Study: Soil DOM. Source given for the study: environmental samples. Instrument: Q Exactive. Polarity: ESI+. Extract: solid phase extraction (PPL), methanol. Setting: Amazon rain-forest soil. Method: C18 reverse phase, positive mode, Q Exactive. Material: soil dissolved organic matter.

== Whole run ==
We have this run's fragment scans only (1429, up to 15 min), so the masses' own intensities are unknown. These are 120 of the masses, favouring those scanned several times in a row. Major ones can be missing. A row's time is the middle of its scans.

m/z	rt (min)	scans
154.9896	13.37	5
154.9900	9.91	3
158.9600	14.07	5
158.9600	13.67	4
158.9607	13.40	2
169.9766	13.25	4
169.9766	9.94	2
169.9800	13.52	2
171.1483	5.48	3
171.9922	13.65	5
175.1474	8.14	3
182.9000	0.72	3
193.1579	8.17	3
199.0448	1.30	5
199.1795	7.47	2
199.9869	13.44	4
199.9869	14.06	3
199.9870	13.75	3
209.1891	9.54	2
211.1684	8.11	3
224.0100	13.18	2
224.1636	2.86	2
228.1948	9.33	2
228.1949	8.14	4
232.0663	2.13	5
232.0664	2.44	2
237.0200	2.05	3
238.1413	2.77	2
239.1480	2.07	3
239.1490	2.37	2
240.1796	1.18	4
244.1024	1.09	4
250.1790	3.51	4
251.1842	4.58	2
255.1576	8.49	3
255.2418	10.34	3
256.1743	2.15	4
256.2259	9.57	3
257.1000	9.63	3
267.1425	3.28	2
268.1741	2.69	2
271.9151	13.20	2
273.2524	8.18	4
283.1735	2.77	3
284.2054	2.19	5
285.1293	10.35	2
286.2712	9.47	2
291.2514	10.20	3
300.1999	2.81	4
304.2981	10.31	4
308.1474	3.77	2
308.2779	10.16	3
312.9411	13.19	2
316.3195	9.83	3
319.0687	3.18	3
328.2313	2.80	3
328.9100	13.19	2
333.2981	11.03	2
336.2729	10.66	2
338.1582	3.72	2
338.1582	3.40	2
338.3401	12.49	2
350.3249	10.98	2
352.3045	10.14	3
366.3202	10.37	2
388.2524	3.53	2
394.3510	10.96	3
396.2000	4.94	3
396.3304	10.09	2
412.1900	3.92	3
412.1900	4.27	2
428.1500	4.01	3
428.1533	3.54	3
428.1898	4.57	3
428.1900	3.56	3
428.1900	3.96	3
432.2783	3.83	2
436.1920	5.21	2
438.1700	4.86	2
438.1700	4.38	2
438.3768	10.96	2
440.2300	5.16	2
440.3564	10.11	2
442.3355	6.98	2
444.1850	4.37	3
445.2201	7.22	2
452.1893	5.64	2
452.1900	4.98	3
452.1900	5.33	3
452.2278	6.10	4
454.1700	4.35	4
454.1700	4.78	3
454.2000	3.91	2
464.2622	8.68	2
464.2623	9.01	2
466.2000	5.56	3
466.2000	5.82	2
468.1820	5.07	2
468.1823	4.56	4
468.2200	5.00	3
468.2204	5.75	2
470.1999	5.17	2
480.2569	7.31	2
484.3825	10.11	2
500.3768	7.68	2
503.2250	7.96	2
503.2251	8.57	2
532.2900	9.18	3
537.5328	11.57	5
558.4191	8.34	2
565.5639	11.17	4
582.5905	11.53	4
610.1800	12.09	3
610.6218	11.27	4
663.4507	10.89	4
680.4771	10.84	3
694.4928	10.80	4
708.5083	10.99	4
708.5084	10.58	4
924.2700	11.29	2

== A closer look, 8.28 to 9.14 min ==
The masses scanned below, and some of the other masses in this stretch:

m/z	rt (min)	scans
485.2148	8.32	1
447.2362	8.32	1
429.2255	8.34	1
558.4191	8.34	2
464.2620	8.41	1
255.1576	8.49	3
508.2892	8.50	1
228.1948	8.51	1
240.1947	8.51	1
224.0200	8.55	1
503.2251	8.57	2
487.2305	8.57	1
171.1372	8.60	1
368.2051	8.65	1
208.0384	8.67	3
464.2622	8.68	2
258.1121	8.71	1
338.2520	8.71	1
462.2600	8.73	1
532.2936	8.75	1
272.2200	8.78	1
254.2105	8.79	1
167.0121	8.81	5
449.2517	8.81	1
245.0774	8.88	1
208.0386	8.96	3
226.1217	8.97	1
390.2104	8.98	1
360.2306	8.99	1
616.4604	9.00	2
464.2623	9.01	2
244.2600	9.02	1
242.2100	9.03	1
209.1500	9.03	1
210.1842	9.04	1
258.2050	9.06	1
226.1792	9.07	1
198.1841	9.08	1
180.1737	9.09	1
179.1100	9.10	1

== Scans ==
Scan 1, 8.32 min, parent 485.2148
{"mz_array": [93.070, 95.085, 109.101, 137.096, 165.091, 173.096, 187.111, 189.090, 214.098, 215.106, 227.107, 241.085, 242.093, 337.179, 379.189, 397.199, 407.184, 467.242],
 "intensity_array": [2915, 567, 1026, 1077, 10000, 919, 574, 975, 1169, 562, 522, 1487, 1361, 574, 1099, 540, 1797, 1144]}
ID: Best ion formula, uncertain: C27H33O8+. Confidence 0.84.
Peak formulas, by exact mass: 93.070: C7H9+; 95.085: C7H11+; 109.101: C8H13+; 137.096: C9H13O+; 165.091: C10H13O2+; 173.096: C12H13O+; 187.111: C13H15O+; 189.090: C12H13O2+; 214.098: C14H14O2+•; 215.106: C14H15O2+; 241.085: C15H13O3+; 242.093: C15H14O3+•; 337.179: C22H25O3+; 379.189: C24H27O4+; 397.199: C24H29O5+ loss of C3H4O3; 407.184: C25H27O5+ loss of C2H6O3

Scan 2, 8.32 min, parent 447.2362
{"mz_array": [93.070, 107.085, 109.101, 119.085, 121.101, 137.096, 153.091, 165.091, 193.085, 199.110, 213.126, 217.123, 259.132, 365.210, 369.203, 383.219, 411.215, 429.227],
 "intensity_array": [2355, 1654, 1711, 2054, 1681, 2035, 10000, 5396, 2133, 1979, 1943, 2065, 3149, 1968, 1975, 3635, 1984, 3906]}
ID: The ion is C25H35O7+. Confidence 0.99.
Peak formulas, by exact mass: 93.070: C7H9+; 107.085: C8H11+; 109.101: C8H13+; 119.085: C9H11+; 121.101: C9H13+; 137.096: C9H13O+; 153.091: C9H13O2+; 165.091: C10H13O2+; 193.085: C11H13O3+; 199.110: C14H15O+; 213.126: C15H17O+; 259.132: C16H19O3+; 365.210: C24H29O3+; 369.203: C23H29O4+ loss of C2H6O3; 383.219: C24H31O4+ loss of CH2O2 + H2O; 411.215: C25H31O5+ loss of 2 H2O; 429.227: C25H33O6+ loss of H2O

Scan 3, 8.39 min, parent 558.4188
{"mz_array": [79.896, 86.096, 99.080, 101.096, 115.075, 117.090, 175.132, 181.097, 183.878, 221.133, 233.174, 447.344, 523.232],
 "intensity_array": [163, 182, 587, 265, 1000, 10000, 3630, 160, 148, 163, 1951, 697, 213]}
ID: Tentatively PPG (9), CC(O)COC(C)COC(C)COC(C)COC(C)COC(C)COC(C)COC(C)COC(C)CO (C27H56O10, [M+NH4]+). Confidence 0.67. Class: Organooxygen compounds.
Peak formulas, by exact mass: 99.080: C6H11O+; 115.075: C6H11O2+; 117.090: C6H13O2+; 175.132: C9H19O3+; 233.174: C12H25O4+
Candidates for C27H56O10 [M+NH4]+, with the chance of each: PPG (9), CC(O)COC(C)COC(C)COC(C)COC(C)COC(C)COC(C)COC(C)COC(C)CO (0.67); not listed (0.33)

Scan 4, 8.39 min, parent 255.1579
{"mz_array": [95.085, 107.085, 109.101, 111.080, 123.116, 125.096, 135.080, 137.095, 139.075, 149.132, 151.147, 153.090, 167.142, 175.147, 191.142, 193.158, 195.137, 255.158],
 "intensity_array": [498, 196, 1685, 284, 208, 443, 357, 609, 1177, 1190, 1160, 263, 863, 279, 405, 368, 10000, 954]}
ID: The ion is C14H23O4+. Confidence 0.99.
Peak formulas, by exact mass: 95.085: C7H11+; 109.101: C8H13+; 125.096: C8H13O+; 137.095: C9H13O+; 139.075: C8H11O2+; 149.132: C11H17+; 151.147: C11H19+; 167.142: C11H19O+ loss of C3H4O3; 191.142: C13H19O+ loss of CH2O2 + H2O; 195.137: C12H19O2+ loss of C2H4O2; 255.158: C14H23O4+ precursor

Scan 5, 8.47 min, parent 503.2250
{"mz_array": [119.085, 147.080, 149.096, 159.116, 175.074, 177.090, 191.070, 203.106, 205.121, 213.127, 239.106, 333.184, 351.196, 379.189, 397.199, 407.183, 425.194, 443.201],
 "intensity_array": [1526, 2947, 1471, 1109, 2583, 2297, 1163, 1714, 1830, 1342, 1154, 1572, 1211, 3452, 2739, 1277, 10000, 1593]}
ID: The ion is C27H35O9+. Confidence 0.99.
Peak formulas, by exact mass: 119.085: C9H11+; 147.080: C10H11O+; 149.096: C10H13O+; 159.116: C12H15+; 175.074: C11H11O2+; 177.090: C11H13O2+; 191.070: C11H11O3+; 203.106: C13H15O2+; 205.121: C13H17O2+; 213.127: C15H17O+; 239.106: C16H15O2+; 333.184: C23H25O2+; 379.189: C24H27O4+; 397.199: C24H29O5+; 407.183: C25H27O5+; 425.194: C25H29O6+ loss of C2H6O3

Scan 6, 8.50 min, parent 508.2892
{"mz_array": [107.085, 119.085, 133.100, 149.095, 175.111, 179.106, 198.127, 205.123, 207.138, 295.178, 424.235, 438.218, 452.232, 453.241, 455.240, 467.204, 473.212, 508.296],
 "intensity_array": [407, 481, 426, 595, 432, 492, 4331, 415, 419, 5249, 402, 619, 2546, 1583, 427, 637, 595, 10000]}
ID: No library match. No formula scored well. Low-mass fragments fit 133.100 C10H13+, 119.085 C9H11+, 107.085 C8H11+.

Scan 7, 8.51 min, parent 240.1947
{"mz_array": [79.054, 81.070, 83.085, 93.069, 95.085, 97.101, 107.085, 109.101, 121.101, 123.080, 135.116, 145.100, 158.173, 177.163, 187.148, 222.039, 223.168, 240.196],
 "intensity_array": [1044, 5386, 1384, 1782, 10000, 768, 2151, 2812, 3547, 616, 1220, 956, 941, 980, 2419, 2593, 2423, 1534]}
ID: The ion is C14H26NO2+. Confidence 0.99.
Peak formulas, by exact mass: 79.054: C6H7+; 81.070: C6H9+; 83.085: C6H11+; 93.069: C7H9+; 95.085: C7H11+; 97.101: C7H13+; 107.085: C8H11+; 109.101: C8H13+; 121.101: C9H13+; 123.080: C8H11O+; 135.116: C10H15+; 145.100: C11H13+; 177.163: C13H21+ loss of CH5NO2; 187.148: C14H19+ loss of 2 H2O + NH3; 223.168: C14H23O2+ loss of NH3; 240.196: C14H26NO2+ precursor

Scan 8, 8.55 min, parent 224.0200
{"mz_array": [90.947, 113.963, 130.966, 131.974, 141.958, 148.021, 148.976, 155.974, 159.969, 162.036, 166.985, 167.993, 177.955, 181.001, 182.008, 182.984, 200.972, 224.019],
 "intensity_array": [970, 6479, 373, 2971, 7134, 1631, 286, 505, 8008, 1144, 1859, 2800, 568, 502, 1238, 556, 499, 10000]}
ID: C10H10NOS2+; most likely C10H9NOS2 as [M+H]+. No structure assigned. Some main peaks are unassigned, so the spectrum may be mixed.

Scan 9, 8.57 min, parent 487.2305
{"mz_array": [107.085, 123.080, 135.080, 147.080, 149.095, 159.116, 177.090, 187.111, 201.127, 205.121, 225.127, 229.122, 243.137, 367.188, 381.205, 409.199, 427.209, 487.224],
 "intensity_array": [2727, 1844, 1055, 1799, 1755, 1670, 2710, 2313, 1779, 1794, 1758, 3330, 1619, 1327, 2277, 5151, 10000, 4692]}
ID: The ion is C27H35O8+. Confidence 1.00.
Peak formulas, by exact mass: 107.085: C8H11+; 123.080: C8H11O+; 135.080: C9H11O+; 147.080: C10H11O+; 149.095: C10H13O+; 159.116: C12H15+; 177.090: C11H13O2+; 187.111: C13H15O+; 201.127: C14H17O+; 205.121: C13H17O2+; 225.127: C16H17O+; 229.122: C15H17O2+; 243.137: C16H19O2+; 367.188: C23H27O4+; 381.205: C24H29O4+; 409.199: C25H29O5+ loss of C2H6O3; 427.209: C25H31O6+ loss of C2H4O2

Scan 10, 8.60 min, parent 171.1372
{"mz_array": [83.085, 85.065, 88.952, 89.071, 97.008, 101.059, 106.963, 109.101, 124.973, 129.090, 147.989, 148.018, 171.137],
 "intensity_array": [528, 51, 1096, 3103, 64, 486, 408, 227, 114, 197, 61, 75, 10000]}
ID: C10H19O2+; most likely C10H18O2 as [M+H]+. No structure assigned.

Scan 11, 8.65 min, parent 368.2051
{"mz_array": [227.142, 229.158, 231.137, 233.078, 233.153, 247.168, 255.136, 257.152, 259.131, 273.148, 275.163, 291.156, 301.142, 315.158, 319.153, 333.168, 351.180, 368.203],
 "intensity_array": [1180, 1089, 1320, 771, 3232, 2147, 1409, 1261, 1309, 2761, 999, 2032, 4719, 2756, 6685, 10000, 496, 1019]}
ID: C19H30NO6+; most likely C19H26O6 as [M+NH4]+. No structure assigned. Confidence 0.99.
Peak formulas, by exact mass: 227.142: C16H19O+; 229.158: C16H21O+; 231.137: C15H19O2+; 233.153: C15H21O2+; 247.168: C16H23O2+; 255.136: C17H19O2+; 257.152: C17H21O2+; 259.131: C16H19O3+; 273.148: C17H21O3+; 275.163: C17H23O3+ loss of C2H7NO3; 301.142: C18H21O4+; 315.158: C19H23O4+ loss of 2 H2O + NH3; 319.153: C18H23O5+; 333.168: C19H25O5+ loss of H2O + NH3; 351.180: C19H27O6+ loss of NH3; 368.203: C19H30NO6+ precursor
Candidates for C19H26O6 [M+NH4]+, with the chance of each: COC(=O)C(C)=CCCC(C)=CCC1(CC(=O)O)CC(=O)CCC1=O (0.30); C=C1CC(O)C2C(C(=O)OCC23CCCC2(C)COC(OC)C23)C1=O (0.03); not listed (0.67)

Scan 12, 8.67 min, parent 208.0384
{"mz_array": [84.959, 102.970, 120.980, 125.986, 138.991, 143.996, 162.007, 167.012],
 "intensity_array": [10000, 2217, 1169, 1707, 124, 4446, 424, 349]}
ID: Reads as calcium adduct ion (CaC7H10N3O2+). Confidence 0.80.

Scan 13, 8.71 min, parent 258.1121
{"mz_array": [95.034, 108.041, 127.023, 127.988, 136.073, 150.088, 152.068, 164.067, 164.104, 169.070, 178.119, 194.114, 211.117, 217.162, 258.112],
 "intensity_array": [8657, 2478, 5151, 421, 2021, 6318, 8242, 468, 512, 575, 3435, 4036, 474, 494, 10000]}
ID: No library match. Ranked ion formulas (unconfirmed): C10H21NNaO3S+, score 0.11.

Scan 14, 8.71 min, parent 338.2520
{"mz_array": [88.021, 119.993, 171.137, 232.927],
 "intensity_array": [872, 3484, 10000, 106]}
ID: Best ion formula, uncertain: C16H36NO6+. Confidence 0.62.
Peak formulas, by exact mass: 171.137: C10H19O2+
Candidates for C16H32O6 [M+NH4]+, with the chance of each: 2-[2-[2-(2-hydroxyethoxy)ethoxy]ethoxy]ethyl octanoate, CCCCCCCC(=O)OCCOCCOCCOCCO (0.14); CCCCC(CC)C(=O)OCCOCCOCCOCCO (0.05); not listed (0.81)

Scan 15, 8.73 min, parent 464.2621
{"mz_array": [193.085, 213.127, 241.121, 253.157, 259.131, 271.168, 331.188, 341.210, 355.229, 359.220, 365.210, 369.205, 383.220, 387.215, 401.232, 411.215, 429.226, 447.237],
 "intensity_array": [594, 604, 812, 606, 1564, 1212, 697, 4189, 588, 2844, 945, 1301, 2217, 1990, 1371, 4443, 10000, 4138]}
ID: C25H38NO7+; most likely C25H34O7 as [M+NH4]+. No structure assigned. Confidence 0.99.
Peak formulas, by exact mass: 193.085: C11H13O3+; 213.127: C15H17O+; 241.121: C16H17O2+; 253.157: C18H21O+; 259.131: C16H19O3+; 271.168: C18H23O2+; 331.188: C20H27O4+; 341.210: C22H29O3+; 359.220: C22H31O4+; 365.210: C24H29O3+; 369.205: C23H29O4+; 383.220: C24H31O4+; 387.215: C23H31O5+ loss of C2H7NO2; 401.232: C24H33O5+ loss of CH5NO2; 411.215: C25H31O5+ loss of 2 H2O + NH3; 429.226: C25H33O6+ loss of H2O + NH3; 447.237: C25H35O7+ loss of NH3

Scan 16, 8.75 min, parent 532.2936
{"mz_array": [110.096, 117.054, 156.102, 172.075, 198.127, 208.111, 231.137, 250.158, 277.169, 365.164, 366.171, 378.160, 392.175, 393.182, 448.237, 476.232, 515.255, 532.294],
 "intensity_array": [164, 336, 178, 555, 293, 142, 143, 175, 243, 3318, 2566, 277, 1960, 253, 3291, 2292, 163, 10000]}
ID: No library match. Ranked ion formulas (unconfirmed): C35H38N3O2+, score 0.35. Losses from the precursor: C4H8 to 476.232. Low-mass fragments fit 156.102 C8H14NO2+, 117.054 C5H9O3+.

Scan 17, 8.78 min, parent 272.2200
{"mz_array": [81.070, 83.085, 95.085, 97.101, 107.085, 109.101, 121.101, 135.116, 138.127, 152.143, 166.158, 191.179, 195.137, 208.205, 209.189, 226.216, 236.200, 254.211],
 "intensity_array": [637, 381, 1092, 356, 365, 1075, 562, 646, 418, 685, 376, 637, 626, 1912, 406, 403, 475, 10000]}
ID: C15H30NO3+; most likely C15H29NO3 as [M+H]+. No structure assigned. Confidence 0.98.
Peak formulas, by exact mass: 81.070: C6H9+; 95.085: C7H11+; 109.101: C8H13+; 121.101: C9H13+; 135.116: C10H15+; 138.127: C9H16N+; 152.143: C10H18N+; 191.179: C14H23+; 195.137: C12H19O2+; 208.205: C14H26N+ loss of CH2O2 + H2O; 209.189: C14H25O+ loss of CH5NO2; 226.216: C14H28NO+ loss of CH2O2; 236.200: C15H26NO+ loss of 2 H2O; 254.211: C15H28NO2+ loss of H2O
Candidates for C15H29NO3 [M+H]+, with the chance of each: 15-amino-15-oxopentadecanoic acid, NC(=O)CCCCCCCCCCCCCC(=O)O (in silico) (0.16); not listed (0.84)

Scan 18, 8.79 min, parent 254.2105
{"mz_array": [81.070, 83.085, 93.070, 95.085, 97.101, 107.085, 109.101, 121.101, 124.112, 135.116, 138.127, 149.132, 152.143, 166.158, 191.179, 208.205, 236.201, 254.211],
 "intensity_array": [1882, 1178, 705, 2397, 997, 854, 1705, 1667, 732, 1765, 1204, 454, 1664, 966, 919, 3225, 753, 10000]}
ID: The ion is C15H28NO2+. Confidence 0.99.
Peak formulas, by exact mass: 81.070: C6H9+; 83.085: C6H11+; 93.070: C7H9+; 95.085: C7H11+; 97.101: C7H13+; 107.085: C8H11+; 109.101: C8H13+; 121.101: C9H13+; 124.112: C8H14N+; 135.116: C10H15+; 138.127: C9H16N+; 149.132: C11H17+; 152.143: C10H18N+; 166.158: C11H20N+ loss of C4H8O2; 191.179: C14H23+ loss of CH5NO2; 208.205: C14H26N+ loss of CH2O2; 254.211: C15H28NO2+ precursor

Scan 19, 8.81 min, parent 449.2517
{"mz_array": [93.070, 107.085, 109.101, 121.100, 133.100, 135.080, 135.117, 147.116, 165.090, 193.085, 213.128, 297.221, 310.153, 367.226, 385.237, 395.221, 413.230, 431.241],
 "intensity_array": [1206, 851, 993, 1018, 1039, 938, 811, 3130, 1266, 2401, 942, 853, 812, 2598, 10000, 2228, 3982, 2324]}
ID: C25H37O7+; most likely C25H36O7 as [M+H]+. No structure assigned. Confidence 0.83.
Peak formulas, by exact mass: 93.070: C7H9+; 107.085: C8H11+; 109.101: C8H13+; 121.100: C9H13+; 133.100: C10H13+; 135.080: C9H11O+; 135.117: C10H15+; 147.116: C11H15+; 165.090: C10H13O2+; 193.085: C11H13O3+; 297.221: C21H29O+; 367.226: C24H31O3+; 385.237: C24H33O4+ loss of CH2O2 + H2O; 395.221: C25H31O4+ loss of 3 H2O; 413.230: C25H33O5+ loss of 2 H2O; 431.241: C25H35O6+ loss of H2O

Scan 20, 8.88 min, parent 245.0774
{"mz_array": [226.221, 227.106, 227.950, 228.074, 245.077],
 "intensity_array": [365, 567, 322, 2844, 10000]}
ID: Best ion formula, uncertain: C12H14NaO4+. Confidence 0.89.
Peak formulas, by exact mass: 228.074: C12H13NaO3+•; 245.077: C12H14NaO4+ precursor

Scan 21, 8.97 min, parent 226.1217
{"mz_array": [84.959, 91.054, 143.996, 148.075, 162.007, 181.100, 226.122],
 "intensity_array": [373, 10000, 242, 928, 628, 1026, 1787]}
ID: The ion is C15H16NO+. Confidence 1.00.
Peak formulas, by exact mass: 91.054: C7H7+; 148.075: C9H10NO+ loss of C6H6; 181.100: C14H13+ loss of CH3NO; 226.122: C15H16NO+ precursor

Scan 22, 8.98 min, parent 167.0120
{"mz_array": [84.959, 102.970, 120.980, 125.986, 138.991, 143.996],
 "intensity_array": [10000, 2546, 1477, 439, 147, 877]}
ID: Likely inorganic or metal-containing ion. Confidence 0.80.

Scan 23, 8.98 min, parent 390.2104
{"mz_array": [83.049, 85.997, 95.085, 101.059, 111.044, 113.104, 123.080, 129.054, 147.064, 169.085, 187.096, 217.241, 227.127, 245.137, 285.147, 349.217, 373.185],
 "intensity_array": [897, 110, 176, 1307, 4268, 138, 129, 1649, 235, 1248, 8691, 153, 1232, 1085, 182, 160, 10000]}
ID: The ion is C18H32NO8+. Confidence 1.00. Class: Carboxylic acids and derivatives.
Peak formulas, by exact mass: 83.049: C5H7O+; 101.059: C5H9O2+; 111.044: C6H7O2+; 129.054: C6H9O3+; 169.085: C9H13O3+; 187.096: C9H15O4+; 227.127: C12H19O4+; 245.137: C12H21O5+; 373.185: C18H29O8+ loss of NH3

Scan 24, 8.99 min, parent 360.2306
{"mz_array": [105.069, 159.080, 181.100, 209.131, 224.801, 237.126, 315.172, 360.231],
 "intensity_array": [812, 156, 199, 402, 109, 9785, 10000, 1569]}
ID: The ion is C25H30NO+. Confidence 1.00. Class: Benzene and substituted derivatives.
Peak formulas, by exact mass: 105.069: C8H9+; 209.131: C16H17+; 237.126: C17H17O+; 315.172: C23H23O+ loss of C2H7N; 360.231: C25H30NO+ precursor

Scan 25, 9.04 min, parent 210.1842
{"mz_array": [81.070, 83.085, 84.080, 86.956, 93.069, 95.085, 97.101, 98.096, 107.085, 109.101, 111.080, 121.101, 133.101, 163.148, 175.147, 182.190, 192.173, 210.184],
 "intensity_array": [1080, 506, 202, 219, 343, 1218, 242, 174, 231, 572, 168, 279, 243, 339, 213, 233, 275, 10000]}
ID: The ion is C13H24NO+. Confidence 1.00.
Peak formulas, by exact mass: 81.070: C6H9+; 83.085: C6H11+; 84.080: C5H10N+; 93.069: C7H9+; 95.085: C7H11+; 97.101: C7H13+; 98.096: C6H12N+; 107.085: C8H11+; 109.101: C8H13+; 111.080: C7H11O+ loss of C6H13N; 121.101: C9H13+ loss of C4H11NO; 133.101: C10H13+; 163.148: C12H19+ loss of CH5NO; 175.147: C13H19+ loss of H2O + NH3; 182.190: C12H24N+ loss of CO; 192.173: C13H22N+ loss of H2O; 210.184: C13H24NO+ precursor

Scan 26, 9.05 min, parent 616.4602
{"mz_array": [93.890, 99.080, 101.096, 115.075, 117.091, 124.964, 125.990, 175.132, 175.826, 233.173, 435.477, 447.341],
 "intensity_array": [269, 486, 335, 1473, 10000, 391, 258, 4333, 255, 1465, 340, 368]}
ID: [M+NH4]+ of C30H62O11: PPG (10), CC(O)COC(C)COC(C)COC(C)COC(C)COC(C)COC(C)COC(C)COC(C)COC(C)CO, or an isomer much like it. Confidence 0.94. Class: Organooxygen compounds.
Peak formulas, by exact mass: 99.080: C6H11O+; 115.075: C6H11O2+; 117.091: C6H13O2+; 175.132: C9H19O3+; 233.173: C12H25O4+
Candidates for C30H62O11 [M+NH4]+, with the chance of each: PPG (10), CC(O)COC(C)COC(C)COC(C)COC(C)COC(C)COC(C)COC(C)COC(C)COC(C)CO (0.47); CC(O)COC(C)COC(C)COC(C)COC(C)COCC(C)OCC(C)OCC(C)OCC(C)OCC(C)O (0.10); not listed (0.43)

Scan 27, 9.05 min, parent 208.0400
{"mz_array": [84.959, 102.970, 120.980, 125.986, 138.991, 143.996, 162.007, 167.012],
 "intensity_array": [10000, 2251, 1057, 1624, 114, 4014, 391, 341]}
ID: Likely inorganic or metal-containing ion. Confidence 0.80.

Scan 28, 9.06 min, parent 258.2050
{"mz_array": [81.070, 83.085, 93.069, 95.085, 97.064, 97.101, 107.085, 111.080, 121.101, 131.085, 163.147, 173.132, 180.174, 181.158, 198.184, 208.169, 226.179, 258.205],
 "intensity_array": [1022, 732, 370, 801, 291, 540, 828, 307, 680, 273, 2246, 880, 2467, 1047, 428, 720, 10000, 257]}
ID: The ion is C14H28NO3+. Confidence 1.00. Class: Fatty Acyls.
Peak formulas, by exact mass: 81.070: C6H9+; 83.085: C6H11+; 95.085: C7H11+; 97.101: C7H13+; 107.085: C8H11+; 121.101: C9H13+; 163.147: C12H19+; 173.132: C13H17+; 180.174: C12H22N+ loss of C2H6O3; 181.158: C12H21O+ loss of C2H7NO2; 198.184: C12H24NO+ loss of C2H4O2; 208.169: C13H22NO+; 226.179: C13H24NO2+ loss of CH4O; 258.205: C14H28NO3+ precursor

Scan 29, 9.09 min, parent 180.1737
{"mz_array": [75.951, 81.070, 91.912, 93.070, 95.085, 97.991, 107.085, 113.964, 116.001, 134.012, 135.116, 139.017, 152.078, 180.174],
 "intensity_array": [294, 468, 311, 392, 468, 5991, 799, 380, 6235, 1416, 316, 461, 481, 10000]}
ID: The ion is C12H22N+. This scan alone may not settle the call.

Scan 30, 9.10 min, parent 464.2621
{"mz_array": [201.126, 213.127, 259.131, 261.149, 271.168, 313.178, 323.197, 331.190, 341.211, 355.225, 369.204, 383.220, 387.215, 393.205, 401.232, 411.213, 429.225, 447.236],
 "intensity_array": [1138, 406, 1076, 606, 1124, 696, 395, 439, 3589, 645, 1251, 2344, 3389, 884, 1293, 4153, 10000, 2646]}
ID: C25H38NO7+; most likely C25H34O7 as [M+NH4]+. No structure assigned. Confidence 0.98.
Peak formulas, by exact mass: 201.126: C14H17O+; 213.127: C15H17O+; 259.131: C16H19O3+; 271.168: C18H23O2+; 313.178: C20H25O3+; 341.211: C22H29O3+; 355.225: C23H31O3+; 369.204: C23H29O4+; 383.220: C24H31O4+; 387.215: C23H31O5+ loss of C2H7NO2; 393.205: C25H29O4+; 401.232: C24H33O5+ loss of CH5NO2; 411.213: C25H31O5+ loss of 2 H2O + NH3; 429.225: C25H33O6+ loss of H2O + NH3; 447.236: C25H35O7+ loss of NH3

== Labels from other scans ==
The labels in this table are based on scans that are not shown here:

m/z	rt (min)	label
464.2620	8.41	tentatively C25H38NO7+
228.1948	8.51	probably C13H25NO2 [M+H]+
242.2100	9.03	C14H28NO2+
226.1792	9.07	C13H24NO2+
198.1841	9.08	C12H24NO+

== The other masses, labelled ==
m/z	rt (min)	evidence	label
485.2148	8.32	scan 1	tentatively C27H33O8+
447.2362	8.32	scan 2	C25H35O7+
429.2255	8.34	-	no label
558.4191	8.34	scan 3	tentatively PPG (9), C27H56O10 [M+NH4]+, usually a lab contaminant
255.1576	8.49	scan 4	C14H23O4+
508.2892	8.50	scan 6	no label
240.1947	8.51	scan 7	C14H26NO2+
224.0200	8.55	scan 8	probably C10H9NOS2 [M+H]+ (the spectrum may be mixed)
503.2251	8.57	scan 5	C27H35O9+
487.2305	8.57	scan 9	C27H35O8+
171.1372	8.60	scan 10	probably C10H18O2 [M+H]+
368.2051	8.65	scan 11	probably C19H26O6 [M+NH4]+
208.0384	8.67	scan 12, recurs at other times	probably a calcium adduct ion (perhaps background, or a peak's tail)
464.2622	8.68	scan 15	probably C25H34O7 [M+NH4]+
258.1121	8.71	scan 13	no label
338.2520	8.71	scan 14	tentatively C16H36NO6+
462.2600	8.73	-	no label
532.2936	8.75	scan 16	no label
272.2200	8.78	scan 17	probably C15H29NO3 [M+H]+
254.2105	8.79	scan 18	C15H28NO2+
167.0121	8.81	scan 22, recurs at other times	probably an inorganic or metal-containing ion (perhaps background, or a peak's tail)
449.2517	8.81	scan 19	probably C25H36O7 [M+H]+
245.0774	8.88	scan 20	tentatively C12H14NaO4+
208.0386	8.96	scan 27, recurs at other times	probably an inorganic or metal-containing ion (perhaps background, or a peak's tail)
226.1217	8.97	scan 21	C15H16NO+
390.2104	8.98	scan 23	C18H32NO8+
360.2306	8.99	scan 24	C25H30NO+
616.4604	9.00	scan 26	PPG (10) or an isomer, C30H62O11 [M+NH4]+, usually a lab contaminant
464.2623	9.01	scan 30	probably C25H34O7 [M+NH4]+
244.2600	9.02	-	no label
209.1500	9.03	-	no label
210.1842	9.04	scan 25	C13H24NO+
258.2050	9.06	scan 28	C14H28NO3+
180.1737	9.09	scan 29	probably C12H22N+
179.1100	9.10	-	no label